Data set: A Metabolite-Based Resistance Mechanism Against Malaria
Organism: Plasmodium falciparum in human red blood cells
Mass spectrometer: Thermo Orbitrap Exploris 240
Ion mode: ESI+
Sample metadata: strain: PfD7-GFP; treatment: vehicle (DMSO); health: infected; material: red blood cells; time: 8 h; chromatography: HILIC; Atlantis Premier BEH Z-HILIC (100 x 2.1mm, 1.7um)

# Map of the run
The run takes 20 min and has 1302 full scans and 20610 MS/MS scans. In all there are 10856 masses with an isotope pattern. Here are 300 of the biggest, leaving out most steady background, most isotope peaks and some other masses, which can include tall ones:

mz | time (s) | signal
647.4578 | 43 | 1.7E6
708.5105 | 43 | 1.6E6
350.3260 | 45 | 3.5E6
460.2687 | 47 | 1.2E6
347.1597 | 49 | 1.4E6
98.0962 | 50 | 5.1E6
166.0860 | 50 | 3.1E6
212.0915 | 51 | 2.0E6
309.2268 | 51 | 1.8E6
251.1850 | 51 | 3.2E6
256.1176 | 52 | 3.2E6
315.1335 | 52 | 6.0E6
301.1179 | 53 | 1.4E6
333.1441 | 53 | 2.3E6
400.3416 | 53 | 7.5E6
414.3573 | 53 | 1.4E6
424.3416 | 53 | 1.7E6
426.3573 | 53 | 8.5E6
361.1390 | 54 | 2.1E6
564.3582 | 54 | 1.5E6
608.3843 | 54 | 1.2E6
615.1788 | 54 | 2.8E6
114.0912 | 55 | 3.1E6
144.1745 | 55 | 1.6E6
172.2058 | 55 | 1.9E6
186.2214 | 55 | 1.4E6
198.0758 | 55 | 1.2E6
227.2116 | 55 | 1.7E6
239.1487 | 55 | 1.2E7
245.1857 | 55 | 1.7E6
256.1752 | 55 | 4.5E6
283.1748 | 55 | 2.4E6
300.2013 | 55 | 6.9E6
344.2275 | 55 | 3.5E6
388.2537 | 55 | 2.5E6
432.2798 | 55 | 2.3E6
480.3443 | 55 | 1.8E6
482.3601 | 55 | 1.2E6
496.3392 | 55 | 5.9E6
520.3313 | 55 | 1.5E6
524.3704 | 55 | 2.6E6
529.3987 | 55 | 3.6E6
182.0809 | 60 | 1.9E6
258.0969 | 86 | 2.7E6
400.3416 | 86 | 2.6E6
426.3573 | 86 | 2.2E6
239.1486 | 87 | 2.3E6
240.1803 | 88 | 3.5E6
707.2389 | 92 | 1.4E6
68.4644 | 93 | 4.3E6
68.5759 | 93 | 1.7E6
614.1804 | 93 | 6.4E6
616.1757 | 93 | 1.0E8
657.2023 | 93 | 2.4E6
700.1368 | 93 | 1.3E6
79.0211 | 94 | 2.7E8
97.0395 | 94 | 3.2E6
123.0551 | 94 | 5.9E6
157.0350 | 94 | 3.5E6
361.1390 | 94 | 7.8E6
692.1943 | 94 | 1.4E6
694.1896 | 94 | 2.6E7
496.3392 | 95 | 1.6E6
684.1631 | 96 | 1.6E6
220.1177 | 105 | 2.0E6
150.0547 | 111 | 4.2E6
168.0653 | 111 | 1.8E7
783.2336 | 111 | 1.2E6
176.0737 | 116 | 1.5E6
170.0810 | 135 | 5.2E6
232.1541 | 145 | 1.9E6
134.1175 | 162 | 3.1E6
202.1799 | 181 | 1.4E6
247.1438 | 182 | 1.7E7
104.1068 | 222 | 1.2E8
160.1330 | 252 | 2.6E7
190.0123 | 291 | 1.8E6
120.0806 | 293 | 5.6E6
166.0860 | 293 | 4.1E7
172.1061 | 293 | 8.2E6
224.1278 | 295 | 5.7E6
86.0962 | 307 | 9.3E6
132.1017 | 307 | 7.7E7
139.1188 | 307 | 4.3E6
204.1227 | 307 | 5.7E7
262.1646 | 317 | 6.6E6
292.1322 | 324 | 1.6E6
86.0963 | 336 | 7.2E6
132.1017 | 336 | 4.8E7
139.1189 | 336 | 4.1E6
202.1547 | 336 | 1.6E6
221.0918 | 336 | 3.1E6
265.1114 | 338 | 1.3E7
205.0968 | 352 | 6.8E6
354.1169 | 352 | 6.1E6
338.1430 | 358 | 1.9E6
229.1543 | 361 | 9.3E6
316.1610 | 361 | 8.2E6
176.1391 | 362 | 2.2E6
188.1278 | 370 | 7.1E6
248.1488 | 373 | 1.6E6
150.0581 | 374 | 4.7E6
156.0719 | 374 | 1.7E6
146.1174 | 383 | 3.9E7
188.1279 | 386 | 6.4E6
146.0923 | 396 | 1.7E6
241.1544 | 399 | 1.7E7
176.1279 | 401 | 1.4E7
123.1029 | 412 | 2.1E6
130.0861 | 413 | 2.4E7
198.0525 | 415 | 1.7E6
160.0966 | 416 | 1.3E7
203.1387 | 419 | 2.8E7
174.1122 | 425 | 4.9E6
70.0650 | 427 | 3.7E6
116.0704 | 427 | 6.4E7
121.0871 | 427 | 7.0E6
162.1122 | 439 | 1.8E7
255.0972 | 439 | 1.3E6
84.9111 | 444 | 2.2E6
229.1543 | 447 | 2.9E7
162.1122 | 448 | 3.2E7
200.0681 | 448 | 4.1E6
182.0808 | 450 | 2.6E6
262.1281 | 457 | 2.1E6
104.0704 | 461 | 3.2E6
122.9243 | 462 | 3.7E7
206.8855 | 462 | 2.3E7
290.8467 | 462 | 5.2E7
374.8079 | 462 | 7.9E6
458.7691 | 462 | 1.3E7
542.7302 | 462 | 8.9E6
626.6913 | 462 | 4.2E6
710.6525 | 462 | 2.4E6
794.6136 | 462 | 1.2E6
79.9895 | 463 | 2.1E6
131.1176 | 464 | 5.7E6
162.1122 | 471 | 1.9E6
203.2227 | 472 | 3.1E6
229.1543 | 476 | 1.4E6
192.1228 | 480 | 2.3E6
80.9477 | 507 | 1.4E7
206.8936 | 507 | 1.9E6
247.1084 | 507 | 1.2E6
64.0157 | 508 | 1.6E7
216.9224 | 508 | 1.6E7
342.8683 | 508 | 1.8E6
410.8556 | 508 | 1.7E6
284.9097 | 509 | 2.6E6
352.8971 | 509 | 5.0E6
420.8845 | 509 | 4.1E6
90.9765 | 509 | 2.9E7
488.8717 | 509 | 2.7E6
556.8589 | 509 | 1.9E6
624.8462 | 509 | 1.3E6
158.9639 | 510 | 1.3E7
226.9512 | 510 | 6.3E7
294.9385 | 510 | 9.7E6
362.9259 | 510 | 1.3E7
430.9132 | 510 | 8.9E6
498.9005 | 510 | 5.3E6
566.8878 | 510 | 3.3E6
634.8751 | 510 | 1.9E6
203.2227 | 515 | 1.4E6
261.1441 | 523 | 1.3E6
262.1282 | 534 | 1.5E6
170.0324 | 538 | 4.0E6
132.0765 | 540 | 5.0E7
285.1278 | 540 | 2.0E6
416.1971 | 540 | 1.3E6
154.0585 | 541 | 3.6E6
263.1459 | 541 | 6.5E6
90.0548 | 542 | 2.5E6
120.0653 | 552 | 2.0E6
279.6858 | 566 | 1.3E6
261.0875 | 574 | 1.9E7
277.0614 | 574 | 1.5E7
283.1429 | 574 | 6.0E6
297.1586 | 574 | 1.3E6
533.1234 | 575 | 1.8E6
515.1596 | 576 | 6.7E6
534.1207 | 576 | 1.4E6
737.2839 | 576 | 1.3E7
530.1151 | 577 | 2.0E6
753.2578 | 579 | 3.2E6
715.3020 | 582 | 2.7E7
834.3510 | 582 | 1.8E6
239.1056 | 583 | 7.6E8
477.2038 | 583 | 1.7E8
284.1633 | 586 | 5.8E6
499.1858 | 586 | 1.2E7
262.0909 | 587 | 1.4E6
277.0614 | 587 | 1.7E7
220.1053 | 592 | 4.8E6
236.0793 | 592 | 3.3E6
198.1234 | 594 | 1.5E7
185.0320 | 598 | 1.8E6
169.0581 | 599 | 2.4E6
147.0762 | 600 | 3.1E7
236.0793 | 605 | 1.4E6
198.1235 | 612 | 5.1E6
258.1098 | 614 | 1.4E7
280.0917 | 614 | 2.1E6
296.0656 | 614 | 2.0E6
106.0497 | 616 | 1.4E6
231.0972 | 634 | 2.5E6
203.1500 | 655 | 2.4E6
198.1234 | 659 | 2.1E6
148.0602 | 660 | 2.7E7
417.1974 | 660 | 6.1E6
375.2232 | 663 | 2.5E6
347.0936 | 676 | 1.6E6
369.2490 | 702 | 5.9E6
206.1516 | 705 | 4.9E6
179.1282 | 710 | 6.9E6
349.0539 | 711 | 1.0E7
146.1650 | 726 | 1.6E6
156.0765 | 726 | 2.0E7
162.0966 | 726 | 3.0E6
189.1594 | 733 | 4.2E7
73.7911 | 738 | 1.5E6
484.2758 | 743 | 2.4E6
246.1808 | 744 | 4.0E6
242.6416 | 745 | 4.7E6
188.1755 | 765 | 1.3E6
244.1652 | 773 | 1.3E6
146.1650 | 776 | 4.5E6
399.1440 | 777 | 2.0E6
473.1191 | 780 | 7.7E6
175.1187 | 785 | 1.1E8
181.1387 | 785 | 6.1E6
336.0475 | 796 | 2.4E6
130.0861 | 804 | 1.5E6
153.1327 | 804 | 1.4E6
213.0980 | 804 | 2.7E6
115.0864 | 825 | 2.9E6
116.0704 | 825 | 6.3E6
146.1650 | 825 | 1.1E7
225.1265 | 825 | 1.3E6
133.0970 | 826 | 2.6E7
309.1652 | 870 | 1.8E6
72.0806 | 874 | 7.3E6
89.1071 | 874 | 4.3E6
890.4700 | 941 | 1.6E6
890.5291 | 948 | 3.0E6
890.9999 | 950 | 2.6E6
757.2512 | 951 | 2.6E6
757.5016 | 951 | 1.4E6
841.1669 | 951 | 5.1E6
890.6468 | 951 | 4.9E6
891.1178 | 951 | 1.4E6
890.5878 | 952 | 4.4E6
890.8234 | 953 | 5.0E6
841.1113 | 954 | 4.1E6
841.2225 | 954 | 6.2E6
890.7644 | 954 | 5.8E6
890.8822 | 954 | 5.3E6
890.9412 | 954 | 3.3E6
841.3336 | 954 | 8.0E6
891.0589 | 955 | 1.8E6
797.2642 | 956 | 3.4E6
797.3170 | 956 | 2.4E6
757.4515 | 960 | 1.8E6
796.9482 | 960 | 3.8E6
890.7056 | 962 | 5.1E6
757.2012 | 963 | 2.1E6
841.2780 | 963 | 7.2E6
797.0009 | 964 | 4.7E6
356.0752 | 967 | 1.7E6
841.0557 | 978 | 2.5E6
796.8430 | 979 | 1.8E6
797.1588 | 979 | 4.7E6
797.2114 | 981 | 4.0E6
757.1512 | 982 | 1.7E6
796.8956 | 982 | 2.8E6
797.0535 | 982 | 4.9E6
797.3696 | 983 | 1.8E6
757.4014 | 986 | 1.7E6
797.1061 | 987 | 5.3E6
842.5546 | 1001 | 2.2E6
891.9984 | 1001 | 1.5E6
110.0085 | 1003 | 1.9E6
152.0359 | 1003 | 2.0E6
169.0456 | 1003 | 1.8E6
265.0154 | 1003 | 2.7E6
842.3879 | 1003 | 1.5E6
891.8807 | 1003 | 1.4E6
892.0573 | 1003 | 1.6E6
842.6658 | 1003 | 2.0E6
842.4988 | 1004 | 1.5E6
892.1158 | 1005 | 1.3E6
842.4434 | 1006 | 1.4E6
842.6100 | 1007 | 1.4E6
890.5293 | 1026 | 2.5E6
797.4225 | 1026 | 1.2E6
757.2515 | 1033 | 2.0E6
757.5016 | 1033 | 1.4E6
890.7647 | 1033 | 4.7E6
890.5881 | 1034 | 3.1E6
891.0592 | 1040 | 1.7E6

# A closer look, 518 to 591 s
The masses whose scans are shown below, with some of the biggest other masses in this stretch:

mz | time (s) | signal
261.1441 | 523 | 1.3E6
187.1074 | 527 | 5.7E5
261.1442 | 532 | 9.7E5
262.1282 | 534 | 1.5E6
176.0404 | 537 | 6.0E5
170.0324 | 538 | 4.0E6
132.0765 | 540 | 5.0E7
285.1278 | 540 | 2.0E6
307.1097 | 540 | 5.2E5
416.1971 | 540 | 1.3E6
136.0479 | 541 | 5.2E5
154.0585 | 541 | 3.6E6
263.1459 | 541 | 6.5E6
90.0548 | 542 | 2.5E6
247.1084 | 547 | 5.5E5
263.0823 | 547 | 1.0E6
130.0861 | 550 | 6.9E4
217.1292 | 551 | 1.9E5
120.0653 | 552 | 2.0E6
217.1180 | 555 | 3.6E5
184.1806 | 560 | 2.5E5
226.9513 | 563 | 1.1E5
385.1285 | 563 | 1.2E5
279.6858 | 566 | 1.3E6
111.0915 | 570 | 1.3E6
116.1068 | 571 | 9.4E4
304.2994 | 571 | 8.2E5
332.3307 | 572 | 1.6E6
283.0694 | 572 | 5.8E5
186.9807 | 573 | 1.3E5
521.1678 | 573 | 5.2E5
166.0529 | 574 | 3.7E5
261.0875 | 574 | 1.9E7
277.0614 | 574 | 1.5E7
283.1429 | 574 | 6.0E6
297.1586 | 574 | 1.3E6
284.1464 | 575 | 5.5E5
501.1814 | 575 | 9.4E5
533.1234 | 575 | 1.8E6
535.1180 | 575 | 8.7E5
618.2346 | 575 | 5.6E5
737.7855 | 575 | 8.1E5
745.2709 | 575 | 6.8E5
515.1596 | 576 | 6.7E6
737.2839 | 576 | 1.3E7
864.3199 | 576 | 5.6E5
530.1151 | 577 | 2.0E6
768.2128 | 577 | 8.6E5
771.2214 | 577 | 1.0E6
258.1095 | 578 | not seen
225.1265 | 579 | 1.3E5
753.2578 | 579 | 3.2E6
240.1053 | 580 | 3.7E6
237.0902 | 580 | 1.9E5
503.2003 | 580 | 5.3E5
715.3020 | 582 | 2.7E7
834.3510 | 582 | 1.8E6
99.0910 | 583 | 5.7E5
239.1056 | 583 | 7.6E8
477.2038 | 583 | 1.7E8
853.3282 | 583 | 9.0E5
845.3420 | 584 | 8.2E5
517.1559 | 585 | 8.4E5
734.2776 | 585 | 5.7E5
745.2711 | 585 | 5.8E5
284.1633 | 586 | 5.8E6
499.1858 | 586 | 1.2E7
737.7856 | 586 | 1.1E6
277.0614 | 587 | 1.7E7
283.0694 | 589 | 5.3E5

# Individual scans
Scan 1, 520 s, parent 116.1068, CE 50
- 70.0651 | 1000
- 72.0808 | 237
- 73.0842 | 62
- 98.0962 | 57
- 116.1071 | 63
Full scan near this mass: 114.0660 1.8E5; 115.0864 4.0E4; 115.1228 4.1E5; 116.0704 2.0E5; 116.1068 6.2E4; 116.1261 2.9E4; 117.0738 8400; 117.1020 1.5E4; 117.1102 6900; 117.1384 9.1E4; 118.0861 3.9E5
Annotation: The ion is C6H14NO+.
Fragment ions:
  116.1071 C6H14NO+ precursor
  98.0962 C6H12N+
  72.0808 C4H10N+
  70.0651 C4H8N+

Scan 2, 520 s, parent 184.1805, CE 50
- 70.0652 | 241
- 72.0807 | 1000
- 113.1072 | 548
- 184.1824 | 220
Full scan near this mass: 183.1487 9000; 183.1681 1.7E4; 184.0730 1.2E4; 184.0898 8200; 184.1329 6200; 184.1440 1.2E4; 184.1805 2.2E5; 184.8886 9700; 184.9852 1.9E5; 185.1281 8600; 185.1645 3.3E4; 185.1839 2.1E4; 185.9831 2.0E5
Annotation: The ion is C10H22N3+.
Fragment ions:
  184.1824 C10H22N3+ precursor
  113.1072 C6H13N2+
  72.0807 C4H10N+
  70.0652 C4H8N+

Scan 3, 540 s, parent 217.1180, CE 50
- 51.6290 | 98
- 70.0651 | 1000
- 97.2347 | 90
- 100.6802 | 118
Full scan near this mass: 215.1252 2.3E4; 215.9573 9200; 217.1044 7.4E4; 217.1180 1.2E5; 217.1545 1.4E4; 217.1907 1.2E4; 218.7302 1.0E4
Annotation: The ion is C9H17N2O4+. This scan alone may not settle the call.
Fragment ions:
  70.0651 C4H8N+
Possible structures for C9H16N2O4 [M+H]+ (probability):
  2,5-Bis(acetylamino)pentanoic acid, CC(=O)NCCCC(NC(C)=O)C(=O)O, p=0.31
  none of these, p=0.69

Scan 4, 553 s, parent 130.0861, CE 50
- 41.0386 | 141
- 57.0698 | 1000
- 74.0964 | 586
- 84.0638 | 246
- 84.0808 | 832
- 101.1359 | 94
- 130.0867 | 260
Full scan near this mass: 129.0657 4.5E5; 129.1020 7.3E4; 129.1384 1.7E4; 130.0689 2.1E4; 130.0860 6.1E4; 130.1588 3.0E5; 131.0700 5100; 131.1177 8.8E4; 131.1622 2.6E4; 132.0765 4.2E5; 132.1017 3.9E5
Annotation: C6H12NO2+; most likely C6H11NO2 as [M+H]+. No structure assigned. The spectrum may be mixed.
Fragment ions:
  130.0867 C6H12NO2+ precursor
  84.0808 C5H10N+
  74.0964 C4H12N+
  57.0698 C4H9+
  41.0386 C3H5+
Possible structures for C6H11NO2 [M+H]+ (probability):
  Pipecolic acid, O=C(O)C1CCCCN1, p=0.20
  cycloleucine, NC1(C(=O)O)CCCC1, p=0.04
  2-imino-3-methylpentanoic acid, CCC(C)C(=N)C(=O)O, p=0.04
  N-(2-methylpropyl)-2-oxoacetamide, CC(C)CNC(=O)C=O, p=0.03
  none of these, p=0.69

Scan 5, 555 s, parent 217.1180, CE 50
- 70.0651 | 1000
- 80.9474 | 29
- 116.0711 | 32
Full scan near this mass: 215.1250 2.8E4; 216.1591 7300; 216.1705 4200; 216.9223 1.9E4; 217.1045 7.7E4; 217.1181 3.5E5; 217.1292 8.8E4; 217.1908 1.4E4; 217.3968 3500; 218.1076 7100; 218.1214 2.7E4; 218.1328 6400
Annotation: The ion is C9H17N2O4+.
Fragment ions:
  70.0651 C4H8N+
Possible structures for C9H16N2O4 [M+H]+ (probability):
  2,5-Bis(acetylamino)pentanoic acid, CC(=O)NCCCC(NC(C)=O)C(=O)O, p=0.30
  none of these, p=0.70

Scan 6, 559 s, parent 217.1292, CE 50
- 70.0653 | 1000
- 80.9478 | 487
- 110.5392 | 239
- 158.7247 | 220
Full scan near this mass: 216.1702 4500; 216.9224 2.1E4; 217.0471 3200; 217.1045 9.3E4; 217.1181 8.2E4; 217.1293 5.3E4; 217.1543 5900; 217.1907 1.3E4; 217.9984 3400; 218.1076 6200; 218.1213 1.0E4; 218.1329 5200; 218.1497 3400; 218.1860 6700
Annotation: Tentative composition C8H17N4O3+. The spectrum may be mixed.
Fragment ions:
  70.0653 C4H8N+

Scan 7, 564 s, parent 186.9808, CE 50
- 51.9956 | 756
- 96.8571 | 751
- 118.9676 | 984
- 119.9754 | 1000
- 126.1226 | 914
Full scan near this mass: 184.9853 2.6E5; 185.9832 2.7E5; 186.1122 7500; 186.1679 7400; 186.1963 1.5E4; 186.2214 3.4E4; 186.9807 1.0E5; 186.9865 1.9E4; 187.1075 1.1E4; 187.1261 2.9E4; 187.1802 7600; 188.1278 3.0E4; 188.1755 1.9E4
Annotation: Reads as inorganic or metal-containing ion.

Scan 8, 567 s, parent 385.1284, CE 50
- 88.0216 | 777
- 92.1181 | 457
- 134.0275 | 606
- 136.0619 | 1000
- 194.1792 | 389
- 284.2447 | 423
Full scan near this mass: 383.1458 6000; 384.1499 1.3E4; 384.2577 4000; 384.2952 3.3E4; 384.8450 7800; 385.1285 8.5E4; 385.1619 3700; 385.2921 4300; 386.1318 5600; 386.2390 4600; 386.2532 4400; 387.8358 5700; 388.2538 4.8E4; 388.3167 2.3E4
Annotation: [M+H]+ of C14H20N6O5S, probably S-adenosylhomocysteine, Nc1ncnc2c1ncn2C1OC(CSCCC(N)C(=O)O)C(O)C1O.
Fragment ions:
  136.0619 C5H6N5+ protonated adenine
  134.0275 C4H8NO2S+
  88.0216 C3H6NS+
Possible structures for C14H20N6O5S [M+H]+ (probability):
  S-adenosylhomocysteine, Nc1ncnc2c1ncn2C1OC(CSCCC(N)C(=O)O)C(O)C1O, p=0.80
  none of these, p=0.20

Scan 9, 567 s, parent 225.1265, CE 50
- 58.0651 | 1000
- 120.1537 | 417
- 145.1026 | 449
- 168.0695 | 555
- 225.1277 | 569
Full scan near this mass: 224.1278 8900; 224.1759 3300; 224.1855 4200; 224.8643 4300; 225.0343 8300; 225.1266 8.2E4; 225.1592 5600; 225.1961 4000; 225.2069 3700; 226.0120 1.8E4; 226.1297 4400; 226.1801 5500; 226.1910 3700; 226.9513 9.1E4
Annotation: Tentative composition C8H21N2O3S+.
Fragment ions:
  225.1277 C8H21N2O3S+ precursor
  168.0695 C5H14NO3S+
  58.0651 C3H8N+

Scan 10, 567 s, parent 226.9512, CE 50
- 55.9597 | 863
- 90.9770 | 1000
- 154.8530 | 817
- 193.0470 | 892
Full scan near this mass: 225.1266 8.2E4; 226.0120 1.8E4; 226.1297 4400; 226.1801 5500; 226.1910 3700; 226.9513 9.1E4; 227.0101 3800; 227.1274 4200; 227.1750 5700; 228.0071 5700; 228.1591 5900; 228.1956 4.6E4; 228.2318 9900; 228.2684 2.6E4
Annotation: Reads as salt cluster ion.

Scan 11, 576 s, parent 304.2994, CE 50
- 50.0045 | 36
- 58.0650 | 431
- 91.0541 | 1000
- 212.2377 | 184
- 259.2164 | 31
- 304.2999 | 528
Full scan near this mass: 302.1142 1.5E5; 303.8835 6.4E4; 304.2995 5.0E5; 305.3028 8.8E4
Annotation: The ion is C21H38N+.
Fragment ions:
  304.2999 C21H38N+ precursor
  212.2377 C14H30N+
  91.0541 C7H7+
  58.0650 C3H8N+

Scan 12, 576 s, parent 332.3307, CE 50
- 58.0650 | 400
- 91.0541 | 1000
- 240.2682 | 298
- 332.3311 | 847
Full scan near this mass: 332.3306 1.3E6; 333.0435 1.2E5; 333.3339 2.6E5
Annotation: The ion is C23H42N+.
Fragment ions:
  332.3311 C23H42N+ precursor
  240.2682 C16H34N+
  91.0541 C7H7+
  58.0650 C3H8N+

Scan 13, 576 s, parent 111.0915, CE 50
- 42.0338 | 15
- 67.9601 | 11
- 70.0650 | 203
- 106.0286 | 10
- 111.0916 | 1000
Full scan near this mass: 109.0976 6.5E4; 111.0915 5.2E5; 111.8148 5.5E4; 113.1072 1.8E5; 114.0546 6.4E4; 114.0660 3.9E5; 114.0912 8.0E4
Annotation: The ion is C6H11N2+.
Fragment ions:
  111.0916 C6H11N2+ precursor
  70.0650 C4H8N+
  42.0338 C2H4N+

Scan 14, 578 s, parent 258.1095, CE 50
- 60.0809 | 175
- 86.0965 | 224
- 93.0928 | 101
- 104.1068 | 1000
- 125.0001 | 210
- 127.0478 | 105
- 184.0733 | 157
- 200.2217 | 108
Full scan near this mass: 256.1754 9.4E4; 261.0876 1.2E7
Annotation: [M]+, C8H21NO6P, C[N+](C)(C)CCOP(=O)(O)OCC(O)CO, Glycero-3-phosphocholine [level 2].
Fragment ions:
  184.0733 C5H15NO4P+
  125.0001 C2H6O4P+
  104.1068 C5H14NO+
  86.0965 C5H12N+
  60.0809 C3H10N+

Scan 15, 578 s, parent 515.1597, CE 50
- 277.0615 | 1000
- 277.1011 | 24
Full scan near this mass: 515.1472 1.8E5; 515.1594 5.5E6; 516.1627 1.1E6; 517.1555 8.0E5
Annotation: The ion is C16H36KN4O8S2+. Another ion of the same compound would help confirm this.

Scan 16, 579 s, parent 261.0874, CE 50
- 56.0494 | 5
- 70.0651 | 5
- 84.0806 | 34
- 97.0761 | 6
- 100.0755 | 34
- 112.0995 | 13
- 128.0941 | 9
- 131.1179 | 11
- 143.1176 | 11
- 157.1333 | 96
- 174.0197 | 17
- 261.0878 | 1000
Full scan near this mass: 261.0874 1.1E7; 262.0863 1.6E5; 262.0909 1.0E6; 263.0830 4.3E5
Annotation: Best structure, with high confidence: 4-(2-Hydroxyethyl)-1-piperazineethanesulfonic acid, O=S(=O)(O)CCN1CCN(CCO)CC1 (C8H18N2O4S, [M+Na]+).
Fragment ions:
  261.0878 C8H18N2NaO4S+ precursor
  174.0197 C4H9NNaO3S+
  157.1333 C8H17N2O+
  143.1176 C7H15N2O+
  131.1179 C6H15N2O+
  100.0755 C5H10NO+
  97.0761 C5H9N2+
  84.0806 C5H10N+
  70.0651 C4H8N+
  56.0494 C3H6N+
Possible structures for C8H18N2O4S [M+Na]+ (probability):
  4-(2-Hydroxyethyl)-1-piperazineethanesulfonic acid, O=S(=O)(O)CCN1CCN(CCO)CC1, p=0.98
  none of these, p=0.02

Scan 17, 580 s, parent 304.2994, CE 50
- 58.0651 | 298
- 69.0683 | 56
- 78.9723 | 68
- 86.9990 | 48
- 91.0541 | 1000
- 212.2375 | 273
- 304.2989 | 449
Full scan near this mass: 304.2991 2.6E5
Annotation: [M]+ of C21H38N: Benzododecinium, CCCCCCCCCCCC[N+](C)(C)Cc1ccccc1, or an isomer much like it.
Fragment ions:
  304.2989 C21H38N+ precursor
  212.2375 C14H30N+
  91.0541 C7H7+
  58.0651 C3H8N+

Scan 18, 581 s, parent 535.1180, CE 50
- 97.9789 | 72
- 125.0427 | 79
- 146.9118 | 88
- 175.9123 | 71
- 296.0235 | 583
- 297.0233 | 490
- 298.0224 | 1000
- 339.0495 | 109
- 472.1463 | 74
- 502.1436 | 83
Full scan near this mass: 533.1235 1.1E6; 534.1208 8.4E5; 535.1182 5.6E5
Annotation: No annotation.

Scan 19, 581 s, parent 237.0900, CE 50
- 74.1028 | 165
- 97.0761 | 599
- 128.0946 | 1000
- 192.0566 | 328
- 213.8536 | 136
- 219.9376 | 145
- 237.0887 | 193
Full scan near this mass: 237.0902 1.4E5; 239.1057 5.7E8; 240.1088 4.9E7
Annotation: By mass alone: 97.0761 C5H9N2+. Tentative formulas, best first: C8H17N2O4S+, score 0.32.

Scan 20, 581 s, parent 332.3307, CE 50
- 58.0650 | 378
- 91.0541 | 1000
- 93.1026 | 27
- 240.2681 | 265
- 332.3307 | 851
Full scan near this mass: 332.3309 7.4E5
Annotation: [M]+ of C23H42N: Benzyl-dimethyl-tetradecylammonium, CCCCCCCCCCCCCC[N+](C)(C)Cc1ccccc1, or an isomer much like it.
Fragment ions:
  332.3307 C23H42N+ precursor
  240.2681 C16H34N+
  91.0541 C7H7+
  58.0650 C3H8N+

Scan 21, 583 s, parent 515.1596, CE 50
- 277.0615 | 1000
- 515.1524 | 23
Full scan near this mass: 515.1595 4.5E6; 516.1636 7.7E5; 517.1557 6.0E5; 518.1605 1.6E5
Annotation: Appears at about the same time as scan 16, and together they fit one molecule, C8H18N2O4S, as [M+Na]+ there and [2M+K]+ here. The ion is then C16H36KN4O8S2+.

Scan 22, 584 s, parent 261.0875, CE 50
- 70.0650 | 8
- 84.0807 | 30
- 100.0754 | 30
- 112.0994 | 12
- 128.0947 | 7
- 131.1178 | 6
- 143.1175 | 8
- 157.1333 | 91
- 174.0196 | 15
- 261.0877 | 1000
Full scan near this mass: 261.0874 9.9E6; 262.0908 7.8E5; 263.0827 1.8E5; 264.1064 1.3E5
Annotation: Best structure, with high confidence: 4-(2-Hydroxyethyl)-1-piperazineethanesulfonic acid, O=S(=O)(O)CCN1CCN(CCO)CC1 (C8H18N2O4S, [M+Na]+).
Fragment ions:
  261.0877 C8H18N2NaO4S+ precursor
  174.0196 C4H9NNaO3S+
  157.1333 C8H17N2O+
  143.1175 C7H15N2O+
  131.1178 C6H15N2O+
  100.0754 C5H10NO+
  84.0807 C5H10N+
  70.0650 C4H8N+
Possible structures for C8H18N2O4S [M+Na]+ (probability):
  4-(2-Hydroxyethyl)-1-piperazineethanesulfonic acid, O=S(=O)(O)CCN1CCN(CCO)CC1, p=0.98
  none of these, p=0.02

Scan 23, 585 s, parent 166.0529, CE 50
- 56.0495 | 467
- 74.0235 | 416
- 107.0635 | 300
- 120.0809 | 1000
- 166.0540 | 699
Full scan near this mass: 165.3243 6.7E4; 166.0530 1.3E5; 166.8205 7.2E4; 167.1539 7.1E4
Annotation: The ion is C5H12NO3S+. This scan alone may not settle the call.

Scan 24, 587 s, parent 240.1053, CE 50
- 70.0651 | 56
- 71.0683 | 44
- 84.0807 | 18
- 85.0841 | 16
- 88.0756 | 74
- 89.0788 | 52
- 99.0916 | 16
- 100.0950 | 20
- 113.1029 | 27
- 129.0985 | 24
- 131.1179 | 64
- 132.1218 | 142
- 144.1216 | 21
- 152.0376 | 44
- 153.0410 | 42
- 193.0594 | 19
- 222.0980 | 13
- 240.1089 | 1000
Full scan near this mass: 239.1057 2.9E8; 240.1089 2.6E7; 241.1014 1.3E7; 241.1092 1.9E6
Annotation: By mass alone: 88.0756 C4H10NO+, 84.0807 C5H10N+, 70.0651 C4H8N+. Commonly read as 70.0651 (proline immonium), though other structures fit. The spectrum may be mixed.

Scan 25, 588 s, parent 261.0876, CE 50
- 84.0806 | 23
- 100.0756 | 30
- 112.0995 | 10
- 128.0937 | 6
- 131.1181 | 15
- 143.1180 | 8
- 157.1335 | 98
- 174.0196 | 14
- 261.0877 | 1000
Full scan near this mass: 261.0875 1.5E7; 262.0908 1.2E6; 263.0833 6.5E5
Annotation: Best structure, with high confidence: 4-(2-Hydroxyethyl)-1-piperazineethanesulfonic acid, O=S(=O)(O)CCN1CCN(CCO)CC1 (C8H18N2O4S, [M+Na]+).
Fragment ions:
  261.0877 C8H18N2NaO4S+ precursor
  174.0196 C4H9NNaO3S+
  157.1335 C8H17N2O+
  143.1180 C7H15N2O+
  131.1181 C6H15N2O+
  100.0756 C5H10NO+
  84.0806 C5H10N+
Possible structures for C8H18N2O4S [M+Na]+ (probability):
  4-(2-Hydroxyethyl)-1-piperazineethanesulfonic acid, O=S(=O)(O)CCN1CCN(CCO)CC1, p=0.98
  none of these, p=0.02

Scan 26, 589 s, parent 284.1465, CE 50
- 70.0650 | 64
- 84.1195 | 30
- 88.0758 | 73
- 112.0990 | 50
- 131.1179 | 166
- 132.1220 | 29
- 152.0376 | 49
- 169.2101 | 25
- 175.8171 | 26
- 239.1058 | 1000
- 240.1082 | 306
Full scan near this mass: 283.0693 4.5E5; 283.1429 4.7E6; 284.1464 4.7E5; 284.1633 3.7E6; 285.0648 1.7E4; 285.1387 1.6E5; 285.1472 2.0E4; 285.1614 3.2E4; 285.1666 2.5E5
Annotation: By mass alone: 131.1179 C6H15N2O+, 88.0758 C4H10NO+, 70.0650 C4H8N+. The spectrum may be mixed.

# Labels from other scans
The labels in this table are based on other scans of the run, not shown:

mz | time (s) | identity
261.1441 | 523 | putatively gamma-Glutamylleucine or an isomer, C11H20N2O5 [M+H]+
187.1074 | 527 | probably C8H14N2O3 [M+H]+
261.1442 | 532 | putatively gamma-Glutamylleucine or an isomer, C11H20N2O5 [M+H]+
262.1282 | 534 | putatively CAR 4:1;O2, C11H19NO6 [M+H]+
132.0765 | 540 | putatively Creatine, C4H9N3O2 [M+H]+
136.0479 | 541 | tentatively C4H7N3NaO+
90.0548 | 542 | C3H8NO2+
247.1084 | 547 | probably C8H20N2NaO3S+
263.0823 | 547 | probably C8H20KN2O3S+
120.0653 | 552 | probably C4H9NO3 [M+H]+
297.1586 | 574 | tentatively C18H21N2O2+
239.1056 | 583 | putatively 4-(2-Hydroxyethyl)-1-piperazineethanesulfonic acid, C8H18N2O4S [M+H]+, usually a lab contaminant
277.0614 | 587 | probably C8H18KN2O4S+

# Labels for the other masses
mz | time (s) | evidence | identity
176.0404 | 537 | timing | probably [M+2Na-H]+ of the molecule that gives 132.0765 (putatively Creatine)
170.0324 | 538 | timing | probably [M+K]+ of the molecule that gives 132.0765 (putatively Creatine)
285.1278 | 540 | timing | probably [2M+Na]+ of the molecule that gives 132.0765 (putatively Creatine)
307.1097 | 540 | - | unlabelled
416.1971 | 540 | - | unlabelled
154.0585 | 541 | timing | probably [M+Na]+ of the molecule that gives 132.0765 (putatively Creatine)
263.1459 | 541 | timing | probably [2M+H]+ of the molecule that gives 132.0765 (putatively Creatine)
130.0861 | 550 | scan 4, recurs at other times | probably C6H11NO2 [M+H]+ (the spectrum may be mixed) (perhaps background, or a peak's tail)
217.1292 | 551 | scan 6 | tentatively C8H17N4O3+ (the spectrum may be mixed)
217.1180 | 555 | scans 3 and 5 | probably C9H17N2O4+
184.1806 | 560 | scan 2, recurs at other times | C10H22N3+ (perhaps background, or a peak's tail)
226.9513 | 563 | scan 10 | probably a salt cluster ion
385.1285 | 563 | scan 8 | likely S-adenosylhomocysteine, C14H20N6O5S [M+H]+
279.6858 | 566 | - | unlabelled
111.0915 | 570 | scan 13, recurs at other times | C6H11N2+ (perhaps background, or a peak's tail)
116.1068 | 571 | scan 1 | C6H14NO+
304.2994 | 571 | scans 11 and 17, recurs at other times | Benzododecinium or an isomer, C21H38N [M]+, usually a lab contaminant (perhaps background, or a peak's tail)
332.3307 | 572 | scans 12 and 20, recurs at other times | Benzyl-dimethyl-tetradecylammonium or an isomer, C23H42N [M]+, usually a lab contaminant (perhaps background, or a peak's tail)
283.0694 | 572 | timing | probably [M+2Na-H]+ of the molecule that gives 261.0875 (C8H18N2O4S), usually a lab contaminant
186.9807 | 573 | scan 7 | probably an inorganic or metal-containing ion
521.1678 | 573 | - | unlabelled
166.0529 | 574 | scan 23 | probably C5H12NO3S+
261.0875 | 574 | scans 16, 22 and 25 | 4-(2-Hydroxyethyl)-1-piperazineethanesulfonic acid, C8H18N2O4S [M+Na]+, usually a lab contaminant
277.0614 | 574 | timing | probably [M+K]+ of the molecule that gives 261.0875 (C8H18N2O4S), usually a lab contaminant
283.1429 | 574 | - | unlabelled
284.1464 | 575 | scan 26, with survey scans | probably an isotope peak of 283.1429
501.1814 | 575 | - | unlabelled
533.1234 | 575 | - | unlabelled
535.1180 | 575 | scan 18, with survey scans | probably an isotope peak of 533.1234
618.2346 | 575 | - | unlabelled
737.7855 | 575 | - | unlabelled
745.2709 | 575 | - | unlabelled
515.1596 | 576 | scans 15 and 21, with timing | probably [2M+K]+ of the molecule that gives 261.0875 (C8H18N2O4S), usually a lab contaminant
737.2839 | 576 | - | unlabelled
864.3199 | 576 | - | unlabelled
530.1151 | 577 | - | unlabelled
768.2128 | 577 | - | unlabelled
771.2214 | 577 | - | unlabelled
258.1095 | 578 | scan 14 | putatively Glycero-3-phosphocholine, C8H21NO6P [M]+ (not in the survey scan, so doubtful)
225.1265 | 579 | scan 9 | tentatively C8H21N2O3S+
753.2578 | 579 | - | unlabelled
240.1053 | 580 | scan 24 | unlabelled
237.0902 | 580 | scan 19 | unlabelled
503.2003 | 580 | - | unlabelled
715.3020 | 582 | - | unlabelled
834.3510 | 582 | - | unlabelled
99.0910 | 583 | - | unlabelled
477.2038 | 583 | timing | probably [2M+H]+ of the molecule that gives 239.1056 (C8H18N2O4S), usually a lab contaminant
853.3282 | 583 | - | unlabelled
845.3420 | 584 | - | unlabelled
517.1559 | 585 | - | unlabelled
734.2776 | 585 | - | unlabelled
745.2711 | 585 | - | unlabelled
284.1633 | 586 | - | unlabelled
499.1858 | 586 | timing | probably [2M+Na]+ of the molecule that gives 277.0614 (C8H18N2O4S)
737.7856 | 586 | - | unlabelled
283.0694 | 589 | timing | probably [M+2Na-H]+ of the molecule that gives 277.0614 (C8H18N2O4S)

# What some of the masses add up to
- At 540 s, 6 masses probably come from one molecule, putatively Creatine (C4H9N3O2): 132.0765 [M+H]+, 154.0585 [M+Na]+, 170.0324 [M+K]+, 176.0404 [M+2Na-H]+, 263.1459 [2M+H]+ and 285.1278 [2M+Na]+.
- At 574 s, 4 masses probably come from one molecule, 4-(2-Hydroxyethyl)-1-piperazineethanesulfonic acid (C8H18N2O4S), usually a lab contaminant: 261.0875 [M+Na]+, 277.0614 [M+K]+, 283.0694 [M+2Na-H]+ and 515.1596 [2M+K]+.
- At 583 s, 2 masses probably come from one molecule, putatively 4-(2-Hydroxyethyl)-1-piperazineethanesulfonic acid (C8H18N2O4S), usually a lab contaminant: 239.1056 [M+H]+ and 477.2038 [2M+H]+.
- At 587 s, 3 masses probably come from one molecule, C8H18N2O4S: 277.0614 [M+K]+, 283.0694 [M+2Na-H]+ and 499.1858 [2M+Na]+.